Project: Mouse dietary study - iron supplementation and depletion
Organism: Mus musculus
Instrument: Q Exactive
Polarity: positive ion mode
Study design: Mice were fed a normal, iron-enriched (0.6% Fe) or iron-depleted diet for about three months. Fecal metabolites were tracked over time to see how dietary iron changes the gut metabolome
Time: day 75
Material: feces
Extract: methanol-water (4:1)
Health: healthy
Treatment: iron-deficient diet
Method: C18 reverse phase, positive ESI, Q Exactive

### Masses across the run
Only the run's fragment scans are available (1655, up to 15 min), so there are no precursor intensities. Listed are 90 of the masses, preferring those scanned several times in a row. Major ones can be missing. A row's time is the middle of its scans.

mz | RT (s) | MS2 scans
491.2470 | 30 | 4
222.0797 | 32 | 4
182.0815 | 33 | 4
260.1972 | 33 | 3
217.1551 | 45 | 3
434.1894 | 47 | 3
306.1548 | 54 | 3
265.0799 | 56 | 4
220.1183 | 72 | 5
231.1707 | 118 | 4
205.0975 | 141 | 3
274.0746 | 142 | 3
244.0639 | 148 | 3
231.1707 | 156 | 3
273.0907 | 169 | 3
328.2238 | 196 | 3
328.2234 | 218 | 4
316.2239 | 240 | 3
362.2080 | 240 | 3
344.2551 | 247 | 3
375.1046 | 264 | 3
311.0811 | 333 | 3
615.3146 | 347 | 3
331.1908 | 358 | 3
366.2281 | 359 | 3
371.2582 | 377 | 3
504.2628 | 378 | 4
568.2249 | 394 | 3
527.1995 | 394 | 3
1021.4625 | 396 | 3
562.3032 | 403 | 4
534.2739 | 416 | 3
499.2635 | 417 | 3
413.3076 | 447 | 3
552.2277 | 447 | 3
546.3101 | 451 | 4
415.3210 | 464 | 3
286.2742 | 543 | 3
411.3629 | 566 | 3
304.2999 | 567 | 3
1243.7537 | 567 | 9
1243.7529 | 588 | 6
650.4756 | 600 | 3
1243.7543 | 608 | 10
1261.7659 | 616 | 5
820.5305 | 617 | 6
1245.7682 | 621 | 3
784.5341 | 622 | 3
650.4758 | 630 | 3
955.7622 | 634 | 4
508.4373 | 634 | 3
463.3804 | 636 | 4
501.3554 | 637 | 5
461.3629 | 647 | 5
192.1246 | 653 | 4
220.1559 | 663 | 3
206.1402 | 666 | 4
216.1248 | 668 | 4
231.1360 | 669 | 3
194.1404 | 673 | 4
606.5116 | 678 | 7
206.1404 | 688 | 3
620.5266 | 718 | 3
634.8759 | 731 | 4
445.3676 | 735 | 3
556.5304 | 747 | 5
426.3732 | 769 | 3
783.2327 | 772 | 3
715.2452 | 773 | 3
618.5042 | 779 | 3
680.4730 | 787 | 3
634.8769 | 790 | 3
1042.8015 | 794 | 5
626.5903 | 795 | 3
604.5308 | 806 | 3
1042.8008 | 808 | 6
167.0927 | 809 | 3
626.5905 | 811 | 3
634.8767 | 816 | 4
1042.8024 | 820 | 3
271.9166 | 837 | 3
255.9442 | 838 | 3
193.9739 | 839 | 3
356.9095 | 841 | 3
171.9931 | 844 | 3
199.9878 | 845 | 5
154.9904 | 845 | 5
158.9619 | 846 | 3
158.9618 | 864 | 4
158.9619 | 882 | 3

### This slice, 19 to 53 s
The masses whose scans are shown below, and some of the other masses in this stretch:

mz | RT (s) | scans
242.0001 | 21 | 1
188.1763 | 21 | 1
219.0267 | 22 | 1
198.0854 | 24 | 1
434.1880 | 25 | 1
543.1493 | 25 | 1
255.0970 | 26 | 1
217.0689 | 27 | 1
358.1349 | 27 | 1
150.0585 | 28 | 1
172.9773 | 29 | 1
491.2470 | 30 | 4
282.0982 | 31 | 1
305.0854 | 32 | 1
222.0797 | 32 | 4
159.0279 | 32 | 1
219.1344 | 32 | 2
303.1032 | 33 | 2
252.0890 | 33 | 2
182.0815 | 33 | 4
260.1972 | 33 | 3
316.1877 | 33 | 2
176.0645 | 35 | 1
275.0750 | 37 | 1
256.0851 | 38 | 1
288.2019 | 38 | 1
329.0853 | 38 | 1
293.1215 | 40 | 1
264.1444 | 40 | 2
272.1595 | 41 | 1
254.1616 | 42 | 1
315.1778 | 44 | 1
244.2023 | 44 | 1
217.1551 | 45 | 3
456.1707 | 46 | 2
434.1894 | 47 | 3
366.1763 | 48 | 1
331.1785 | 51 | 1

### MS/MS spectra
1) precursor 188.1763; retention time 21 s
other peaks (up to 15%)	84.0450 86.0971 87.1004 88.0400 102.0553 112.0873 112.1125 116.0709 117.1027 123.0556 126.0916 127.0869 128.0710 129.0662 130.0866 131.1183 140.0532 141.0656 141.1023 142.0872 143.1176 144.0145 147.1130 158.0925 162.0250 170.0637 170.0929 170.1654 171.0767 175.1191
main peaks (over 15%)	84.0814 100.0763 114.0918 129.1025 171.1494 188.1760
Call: Ion C9H22N3O+, likely [M+H]+ of C9H21N3O; structure open. (p = 0.92).
Structure candidates for C9H21N3O [M+H]+, most likely first: N1-Acetylspermidine, CC(=O)NCCCNCCCCN 0.11; none of these 0.89
Assigned peaks: m/z 84.0450 C4H6NO+; m/z 84.0814 C5H10N+; m/z 86.0971 C5H12N+; m/z 100.0763 C5H10NO+ (loss of C4H12N2); m/z 112.1125 C7H14N+ (loss of C2H8N2O); m/z 114.0918 C6H12NO+ (loss of C3H10N2); m/z 117.1027 C5H13N2O+ (loss of C4H9N); m/z 129.1025 C6H13N2O+ (loss of C3H9N); m/z 131.1183 C6H15N2O+ (loss of C3H7N); m/z 171.1494 C9H19N2O+ (loss of NH3); m/z 188.1760 precursor

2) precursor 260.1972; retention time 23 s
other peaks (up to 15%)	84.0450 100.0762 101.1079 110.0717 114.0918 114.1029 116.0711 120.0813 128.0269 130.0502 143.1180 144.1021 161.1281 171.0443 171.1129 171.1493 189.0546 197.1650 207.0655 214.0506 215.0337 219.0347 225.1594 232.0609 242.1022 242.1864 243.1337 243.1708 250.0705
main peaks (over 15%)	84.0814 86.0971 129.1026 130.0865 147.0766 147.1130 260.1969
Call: Ion C12H26N3O3+, likely [M+H]+ of C12H25N3O3; structure open. (p = 0.97). Class: Carboxylic acids and derivatives.
Structure candidates for C12H25N3O3 [M+H]+, most likely first: leucyllysine, CC(C)CC(N)C(=O)NC(CCCCN)C(=O)O 0.13; isoleucyl-lysine, CCC(C)C(N)C(=O)NC(CCCCN)C(=O)O 0.04; none of these 0.83
Assigned peaks: m/z 84.0450 C4H6NO+; m/z 84.0814 C5H10N+; m/z 86.0971 C5H12N+; m/z 100.0762 C5H10NO+; m/z 101.1079 C5H13N2+; m/z 129.1026 C6H13N2O+; m/z 130.0502 C5H8NO3+; m/z 130.0865 C6H12NO2+; m/z 143.1180 C7H15N2O+; m/z 144.1021 C7H14NO2+; m/z 147.0766 C5H11N2O3+; m/z 147.1130 C6H15N2O2+; m/z 171.1493 C9H19N2O+ (loss of C3H7NO2); m/z 242.1864 C12H24N3O2+ (loss of H2O); m/z 243.1708 C12H23N2O3+ (loss of NH3); m/z 260.1969 precursor

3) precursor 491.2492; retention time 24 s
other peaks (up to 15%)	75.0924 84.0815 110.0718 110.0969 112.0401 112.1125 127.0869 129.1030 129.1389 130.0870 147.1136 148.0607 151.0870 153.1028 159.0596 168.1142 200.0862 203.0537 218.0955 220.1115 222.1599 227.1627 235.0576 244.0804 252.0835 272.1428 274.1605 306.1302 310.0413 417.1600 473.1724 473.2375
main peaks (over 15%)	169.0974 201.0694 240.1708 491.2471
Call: Low-mass fragments fit 153.1028 C8H13N2O+, 151.0870 C8H11N2O+, 147.1136 C6H15N2O2+, 129.1389 C7H17N2+, 129.1030 C6H13N2O+, 127.0869 C6H11N2O+, 112.1125 C7H14N+, 112.0401 C5H6NO2+, 110.0969 C7H12N+, 84.0815 C5H10N+, 75.0924 C3H11N2+.

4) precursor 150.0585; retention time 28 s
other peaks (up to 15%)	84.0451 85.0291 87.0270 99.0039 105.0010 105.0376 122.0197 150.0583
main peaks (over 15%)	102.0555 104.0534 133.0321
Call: Composition C5H12NO2S+; not identified further. (p = 1.00).
Assigned peaks: m/z 87.0270 C4H7S+ (loss of CH5NO2); m/z 102.0555 C4H8NO2+ (loss of CH4S); m/z 104.0534 C4H10NS+ (loss of CH2O2); m/z 133.0321 C5H9O2S+ (loss of NH3); m/z 150.0583 precursor

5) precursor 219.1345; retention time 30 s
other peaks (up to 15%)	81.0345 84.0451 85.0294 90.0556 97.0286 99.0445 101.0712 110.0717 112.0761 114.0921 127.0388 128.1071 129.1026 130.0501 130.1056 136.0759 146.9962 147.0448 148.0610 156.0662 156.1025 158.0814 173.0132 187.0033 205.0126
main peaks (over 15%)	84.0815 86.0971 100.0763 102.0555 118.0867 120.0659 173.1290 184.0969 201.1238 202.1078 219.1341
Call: Ion C9H19N2O4+, likely [M+H]+ of C9H18N2O4; structure open. (p = 0.96).
Assigned peaks: m/z 81.0345 C5H5O+; m/z 84.0451 C4H6NO+; m/z 84.0815 C5H10N+; m/z 85.0294 C4H5O2+; m/z 86.0971 C5H12N+; m/z 90.0556 C3H8NO2+; m/z 99.0445 C5H7O2+; m/z 100.0763 C5H10NO+; m/z 101.0712 C4H9N2O+; m/z 102.0555 C4H8NO2+; m/z 112.0761 C6H10NO+; m/z 114.0921 C6H12NO+; m/z 118.0867 C5H12NO2+; m/z 120.0659 C4H10NO3+ (loss of C5H9NO); m/z 127.0388 C6H7O3+; m/z 128.1071 C7H14NO+ (loss of C2H5NO3); m/z 129.1026 C6H13N2O+ (loss of C3H6O3); m/z 130.0501 C5H8NO3+ (loss of C4H11NO); m/z 136.0759 C8H10NO+; m/z 148.0610 C5H10NO4+ (loss of C4H9N); m/z 156.0662 C7H10NO3+; m/z 156.1025 C8H14NO2+ (loss of CH5NO2); m/z 158.0814 C7H12NO3+ (loss of C2H7NO); m/z 173.1290 C8H17N2O2+ (loss of CH2O2); m/z 184.0969 C9H14NO3+ (loss of H2O + NH3); m/z 201.1238 C9H17N2O3+ (loss of H2O); m/z 202.1078 C9H16NO4+ (loss of NH3); m/z 219.1341 precursor

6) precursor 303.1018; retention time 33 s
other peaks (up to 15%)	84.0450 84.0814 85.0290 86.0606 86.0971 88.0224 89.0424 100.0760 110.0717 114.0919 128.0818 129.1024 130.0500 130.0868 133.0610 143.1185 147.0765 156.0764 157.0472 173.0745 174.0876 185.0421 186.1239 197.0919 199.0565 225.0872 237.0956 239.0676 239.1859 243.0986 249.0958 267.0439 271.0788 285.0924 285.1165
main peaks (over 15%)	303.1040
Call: Neutral losses: H2O to 285.0924. Low-mass fragments fit 147.0765 C5H11N2O3+, 143.1185 C7H15N2O+, 130.0868 C6H12NO2+, 130.0500 C5H8NO3+, 114.0919 C6H12NO+, 110.0717 C5H8N3+, 100.0760 C5H10NO+, 86.0971 C5H12N+, 86.0606 C4H8NO+, 85.0290 C4H5O2+, 84.0814 C5H10N+, 84.0450 C4H6NO+.

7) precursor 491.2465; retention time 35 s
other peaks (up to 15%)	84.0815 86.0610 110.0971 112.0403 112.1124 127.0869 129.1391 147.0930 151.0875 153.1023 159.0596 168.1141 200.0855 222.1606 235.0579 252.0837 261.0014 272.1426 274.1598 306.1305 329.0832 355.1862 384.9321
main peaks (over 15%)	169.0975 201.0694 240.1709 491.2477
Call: Low-mass fragments fit 151.0875 C8H11N2O+, 129.1391 C7H17N2+, 127.0869 C6H11N2O+, 112.1124 C7H14N+, 112.0403 C5H6NO2+, 110.0971 C7H12N+, 84.0815 C5H10N+.

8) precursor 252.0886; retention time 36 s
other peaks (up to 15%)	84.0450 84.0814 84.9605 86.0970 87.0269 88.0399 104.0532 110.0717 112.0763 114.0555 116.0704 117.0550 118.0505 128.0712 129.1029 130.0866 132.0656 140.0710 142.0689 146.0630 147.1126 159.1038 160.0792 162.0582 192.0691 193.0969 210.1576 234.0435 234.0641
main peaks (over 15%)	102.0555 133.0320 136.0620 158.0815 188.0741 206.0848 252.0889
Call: Low-mass fragments fit 140.0710 C7H10NO2+, 114.0555 C5H8NO2+, 102.0555 C4H8NO2+, 88.0399 C3H6NO2+, 86.0970 C5H12N+, 84.0814 C5H10N+.

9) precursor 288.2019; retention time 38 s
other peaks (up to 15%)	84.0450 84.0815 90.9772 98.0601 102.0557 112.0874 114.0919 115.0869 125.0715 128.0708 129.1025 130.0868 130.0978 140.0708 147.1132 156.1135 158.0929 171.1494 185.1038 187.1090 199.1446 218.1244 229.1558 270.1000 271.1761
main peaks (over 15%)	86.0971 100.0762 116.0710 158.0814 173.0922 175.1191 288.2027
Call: Ion C12H26N5O3+, likely [M+H]+ of C12H25N5O3; structure open. (p = 0.92). Class: Carboxylic acids and derivatives.
Structure candidates for C12H25N5O3 [M+H]+, most likely first: LR dipeptide, CC(C)CC(N)C(=O)NC(CCCN=C(N)N)C(=O)O 0.24; isoleucylarginine, CCC(C)C(N)C(=O)NC(CCCN=C(N)N)C(=O)O 0.13; none of these 0.63
Assigned peaks: m/z 84.0450 C4H6NO+; m/z 84.0815 C5H10N+; m/z 86.0971 C5H12N+; m/z 100.0762 C5H10NO+; m/z 102.0557 C4H8NO2+; m/z 112.0874 C5H10N3+; m/z 114.0919 C6H12NO+; m/z 115.0869 C5H11N2O+; m/z 116.0710 C5H10NO2+; m/z 125.0715 C6H9N2O+; m/z 128.0708 C6H10NO2+; m/z 129.1025 C6H13N2O+; m/z 130.0868 C6H12NO2+; m/z 130.0978 C5H12N3O+; m/z 140.0708 C7H10NO2+; m/z 147.1132 C6H15N2O2+; m/z 156.1135 C7H14N3O+; m/z 158.0814 C7H12NO3+; m/z 158.0929 C6H12N3O2+; m/z 171.1494 C9H19N2O+; m/z 173.0922 C7H13N2O3+; m/z 175.1191 C6H15N4O2+; m/z 187.1090 C8H15N2O3+; m/z 199.1446 C10H19N2O2+ (loss of C2H7N3O); m/z 218.1244 C7H16N5O3+ (loss of C5H10); m/z 229.1558 C11H21N2O3+ (loss of CH5N3); m/z 271.1761 C12H23N4O3+ (loss of NH3); m/z 288.2027 precursor

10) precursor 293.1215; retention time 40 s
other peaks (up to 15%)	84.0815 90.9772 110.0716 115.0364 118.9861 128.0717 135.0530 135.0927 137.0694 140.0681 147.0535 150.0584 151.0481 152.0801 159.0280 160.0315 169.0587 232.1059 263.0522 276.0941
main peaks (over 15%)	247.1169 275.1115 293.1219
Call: Ion C11H18N4NaO4+, likely [M+Na]+ of C11H18N4O4; structure open. (p = 0.94).
Assigned peaks: m/z 84.0815 C5H10N+; m/z 110.0716 C5H8N3+; m/z 115.0364 C3H8NaO3+; m/z 118.9861 C3N2NaO2+; m/z 128.0717 C6H10NO2+; m/z 135.0530 C5H8N2NaO+; m/z 135.0927 C8H11N2+; m/z 137.0694 C5H10N2NaO+; m/z 140.0681 C5H11NNaO2+; m/z 147.0535 C6H8N2NaO+; m/z 151.0481 C5H8N2NaO2+; m/z 152.0801 C5H11N3NaO+; m/z 159.0280 C5H4N4NaO+; m/z 169.0587 C5H10N2NaO3+; m/z 232.1059 C10H15N3NaO2+ (loss of CH3NO2); m/z 247.1169 C10H16N4NaO2+ (loss of CH2O2); m/z 275.1115 C11H16N4NaO3+ (loss of H2O); m/z 293.1219 precursor

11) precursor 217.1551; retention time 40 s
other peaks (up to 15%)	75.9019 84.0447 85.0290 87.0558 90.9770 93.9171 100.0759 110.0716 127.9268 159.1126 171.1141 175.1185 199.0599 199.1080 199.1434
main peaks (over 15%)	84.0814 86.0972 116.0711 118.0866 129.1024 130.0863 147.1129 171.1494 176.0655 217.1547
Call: Ion C10H21N2O3+, likely [M+H]+ of C10H20N2O3; structure open. (p = 0.95). Class: Carboxylic acids and derivatives.
Assigned peaks: m/z 84.0447 C4H6NO+; m/z 84.0814 C5H10N+; m/z 85.0290 C4H5O2+; m/z 86.0972 C5H12N+; m/z 100.0759 C5H10NO+; m/z 116.0711 C5H10NO2+; m/z 118.0866 C5H12NO2+ (loss of C5H9NO); m/z 129.1024 C6H13N2O+ (loss of C4H8O2); m/z 130.0863 C6H12NO2+ (loss of C4H9NO); m/z 147.1129 C6H15N2O2+ (loss of C4H6O); m/z 159.1126 C7H15N2O2+ (loss of C3H6O); m/z 171.1141 C8H15N2O2+ (loss of C2H6O); m/z 171.1494 C9H19N2O+ (loss of CH2O2); m/z 217.1547 precursor

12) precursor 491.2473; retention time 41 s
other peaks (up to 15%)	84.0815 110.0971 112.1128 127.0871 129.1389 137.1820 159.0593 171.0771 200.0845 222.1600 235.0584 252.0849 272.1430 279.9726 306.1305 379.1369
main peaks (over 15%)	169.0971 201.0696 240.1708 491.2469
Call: Low-mass fragments fit 171.0771 C7H11N2O3+, 129.1389 C7H17N2+, 127.0871 C6H11N2O+, 112.1128 C7H14N+, 110.0971 C7H12N+, 84.0815 C5H10N+.

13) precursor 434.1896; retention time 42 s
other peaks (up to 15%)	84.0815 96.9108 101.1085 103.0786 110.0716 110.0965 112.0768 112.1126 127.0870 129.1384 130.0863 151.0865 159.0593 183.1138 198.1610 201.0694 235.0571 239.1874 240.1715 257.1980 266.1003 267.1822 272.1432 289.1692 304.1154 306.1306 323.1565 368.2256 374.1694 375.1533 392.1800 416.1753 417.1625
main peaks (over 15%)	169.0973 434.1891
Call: Ion C17H32N5O4S2+, likely [M+H]+ of C17H31N5O4S2; structure open. (p = 0.84). Class: Carboxylic acids and derivatives.
Assigned peaks: m/z 84.0815 C5H10N+; m/z 101.1085 C5H13N2+; m/z 110.0716 C5H8N3+; m/z 110.0965 C7H12N+; m/z 112.0768 C6H10NO+; m/z 112.1126 C7H14N+; m/z 127.0870 C6H11N2O+; m/z 129.1384 C7H17N2+; m/z 130.0863 C6H12NO2+; m/z 151.0865 C8H11N2O+; m/z 159.0593 C6H11N2OS+; m/z 169.0973 C8H13N2O2+; m/z 183.1138 C9H15N2O2+; m/z 198.1610 C10H20N3O+; m/z 239.1874 C12H23N4O+; m/z 240.1715 C12H22N3O2+; m/z 257.1980 C12H25N4O2+; m/z 266.1003 C9H20N3O2S2+; m/z 267.1822 C13H23N4O2+; m/z 272.1432 C12H22N3O2S+; m/z 289.1692 C12H25N4O2S+; m/z 304.1154 C12H22N3O2S2+; m/z 306.1306 C12H24N3O2S2+; m/z 323.1565 C12H27N4O2S2+; m/z 374.1694 C15H28N5O2S2+ (loss of C2H4O2); m/z 375.1533 C15H27N4O3S2+ (loss of C2H5NO); m/z 392.1800 C15H30N5O3S2+ (loss of C2H2O); m/z 417.1625 C17H29N4O4S2+ (loss of NH3); m/z 434.1891 precursor

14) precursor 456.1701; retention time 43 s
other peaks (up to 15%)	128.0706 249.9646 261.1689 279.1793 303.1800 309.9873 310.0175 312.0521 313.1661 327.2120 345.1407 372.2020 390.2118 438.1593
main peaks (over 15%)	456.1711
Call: Appears at about the same time as scan 13, and together they fit one molecule, C17H31N5O4S2, as [M+H]+ there and [M+Na]+ here. So this ion is probably C17H31N5NaO4S2+.
Assigned peaks: m/z 128.0706 C6H10NO2+; m/z 261.1689 C12H22N4NaO+; m/z 279.1793 C12H24N4NaO2+; m/z 303.1800 C14H24N4NaO2+; m/z 390.2118 C17H29N5NaO4+ (loss of H2S2); m/z 456.1711 precursor

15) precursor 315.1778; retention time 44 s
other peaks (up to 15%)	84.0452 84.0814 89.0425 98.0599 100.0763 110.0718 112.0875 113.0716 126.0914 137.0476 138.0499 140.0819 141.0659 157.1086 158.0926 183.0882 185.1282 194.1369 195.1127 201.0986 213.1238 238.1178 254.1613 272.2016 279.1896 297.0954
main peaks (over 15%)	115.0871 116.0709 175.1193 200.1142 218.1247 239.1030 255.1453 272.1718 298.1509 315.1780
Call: Ion C12H23N6O4+, likely [M+H]+ of C12H22N6O4; structure open. (p = 0.99).
Assigned peaks: m/z 84.0814 C5H10N+; m/z 112.0875 C5H10N3+; m/z 115.0871 C5H11N2O+; m/z 116.0709 C5H10NO2+; m/z 140.0819 C6H10N3O+; m/z 141.0659 C6H9N2O2+; m/z 157.1086 C6H13N4O+; m/z 158.0926 C6H12N3O2+; m/z 175.1193 C6H15N4O2+; m/z 183.0882 C7H11N4O2+; m/z 195.1127 C10H15N2O2+; m/z 200.1142 C7H14N5O2+; m/z 201.0986 C7H13N4O3+; m/z 213.1238 C10H17N2O3+; m/z 218.1247 C7H16N5O3+ (loss of C5H7NO); m/z 254.1613 C11H20N5O2+ (loss of CH3NO2); m/z 255.1453 C11H19N4O3+ (loss of CH4N2O); m/z 272.1718 C11H22N5O3+ (loss of HNCO); m/z 298.1509 C12H20N5O4+ (loss of NH3); m/z 315.1780 precursor

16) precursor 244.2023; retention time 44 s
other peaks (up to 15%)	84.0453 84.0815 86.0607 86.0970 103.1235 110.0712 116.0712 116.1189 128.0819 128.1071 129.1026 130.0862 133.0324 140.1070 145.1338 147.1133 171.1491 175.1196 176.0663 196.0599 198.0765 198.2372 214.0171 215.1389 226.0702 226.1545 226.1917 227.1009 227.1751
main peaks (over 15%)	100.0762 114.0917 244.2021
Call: Composition C12H26N3O2+; not identified further. (p = 1.00).
Assigned peaks: m/z 84.0453 C4H6NO+; m/z 84.0815 C5H10N+; m/z 86.0607 C4H8NO+; m/z 86.0970 C5H12N+; m/z 100.0762 C5H10NO+; m/z 114.0917 C6H12NO+; m/z 128.1071 C7H14NO+; m/z 129.1026 C6H13N2O+; m/z 147.1133 C6H15N2O2+ (loss of C6H11N); m/z 227.1751 C12H23N2O2+ (loss of NH3); m/z 244.2021 precursor

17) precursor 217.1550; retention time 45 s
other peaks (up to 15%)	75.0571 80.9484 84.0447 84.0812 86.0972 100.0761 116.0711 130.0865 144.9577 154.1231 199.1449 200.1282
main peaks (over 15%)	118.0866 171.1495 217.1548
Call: Ion C10H21N2O3+, likely [M+H]+ of C10H20N2O3; structure open. (p = 0.92). Class: Carboxylic acids and derivatives. This scan alone may not settle the call.
Assigned peaks: m/z 84.0447 C4H6NO+; m/z 84.0812 C5H10N+; m/z 86.0972 C5H12N+; m/z 100.0761 C5H10NO+; m/z 116.0711 C5H10NO2+; m/z 118.0866 C5H12NO2+ (loss of C5H9NO); m/z 130.0865 C6H12NO2+ (loss of C4H9NO); m/z 154.1231 C9H16NO+ (loss of CH5NO2); m/z 171.1495 C9H19N2O+ (loss of CH2O2); m/z 199.1449 C10H19N2O2+ (loss of H2O); m/z 200.1282 C10H18NO3+ (loss of NH3); m/z 217.1548 precursor

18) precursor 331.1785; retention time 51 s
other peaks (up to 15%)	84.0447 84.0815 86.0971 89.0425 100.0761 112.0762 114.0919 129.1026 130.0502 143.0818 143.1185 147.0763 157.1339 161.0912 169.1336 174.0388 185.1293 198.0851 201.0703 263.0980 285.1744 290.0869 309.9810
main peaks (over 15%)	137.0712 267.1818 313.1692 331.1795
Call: Tentative formulas, best first: C14H27N4O3S+ 0.39. Neutral losses: H2O to 313.1692. Low-mass fragments fit 137.0712 C7H9N2O+.

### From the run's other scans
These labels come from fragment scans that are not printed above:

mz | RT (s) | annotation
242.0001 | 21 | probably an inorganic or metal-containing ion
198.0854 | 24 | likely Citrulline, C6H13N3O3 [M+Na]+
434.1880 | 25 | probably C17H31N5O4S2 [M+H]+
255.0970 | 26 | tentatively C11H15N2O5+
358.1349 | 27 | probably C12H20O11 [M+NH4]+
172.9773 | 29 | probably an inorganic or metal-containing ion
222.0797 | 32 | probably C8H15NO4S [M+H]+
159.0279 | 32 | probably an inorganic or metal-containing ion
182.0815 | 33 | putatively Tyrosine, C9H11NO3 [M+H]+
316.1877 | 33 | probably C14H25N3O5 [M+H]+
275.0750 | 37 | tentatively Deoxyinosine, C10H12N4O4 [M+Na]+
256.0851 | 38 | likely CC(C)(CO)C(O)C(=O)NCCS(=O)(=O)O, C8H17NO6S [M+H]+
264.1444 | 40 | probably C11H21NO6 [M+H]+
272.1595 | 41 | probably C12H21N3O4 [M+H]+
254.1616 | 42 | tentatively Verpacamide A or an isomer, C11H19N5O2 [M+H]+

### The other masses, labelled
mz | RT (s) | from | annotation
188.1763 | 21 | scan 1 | probably C9H21N3O [M+H]+
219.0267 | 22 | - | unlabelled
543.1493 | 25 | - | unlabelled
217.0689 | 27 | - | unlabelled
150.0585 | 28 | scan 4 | C5H12NO2S+
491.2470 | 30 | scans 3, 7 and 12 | unlabelled
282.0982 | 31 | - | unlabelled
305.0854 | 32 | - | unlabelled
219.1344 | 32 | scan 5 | probably C9H18N2O4 [M+H]+
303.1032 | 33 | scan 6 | unlabelled
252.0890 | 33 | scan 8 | unlabelled
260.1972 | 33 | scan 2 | probably C12H25N3O3 [M+H]+
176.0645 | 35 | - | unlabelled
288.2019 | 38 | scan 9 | probably C12H25N5O3 [M+H]+
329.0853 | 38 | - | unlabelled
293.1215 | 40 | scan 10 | probably C11H18N4O4 [M+Na]+
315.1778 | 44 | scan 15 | probably C12H22N6O4 [M+H]+
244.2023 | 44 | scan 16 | C12H26N3O2+
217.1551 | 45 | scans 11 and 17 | probably C10H20N2O3 [M+H]+
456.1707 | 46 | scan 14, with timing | probably [M+Na]+ of the molecule that gives 434.1894 (C17H31N5O4S2)
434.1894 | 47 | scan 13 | probably C17H31N5O4S2 [M+H]+
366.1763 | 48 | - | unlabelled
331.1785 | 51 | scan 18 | unlabelled

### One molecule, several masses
- At 47 s, 2 masses probably come from one molecule, C17H31N5O4S2: 434.1894 [M+H]+ and 456.1707 [M+Na]+.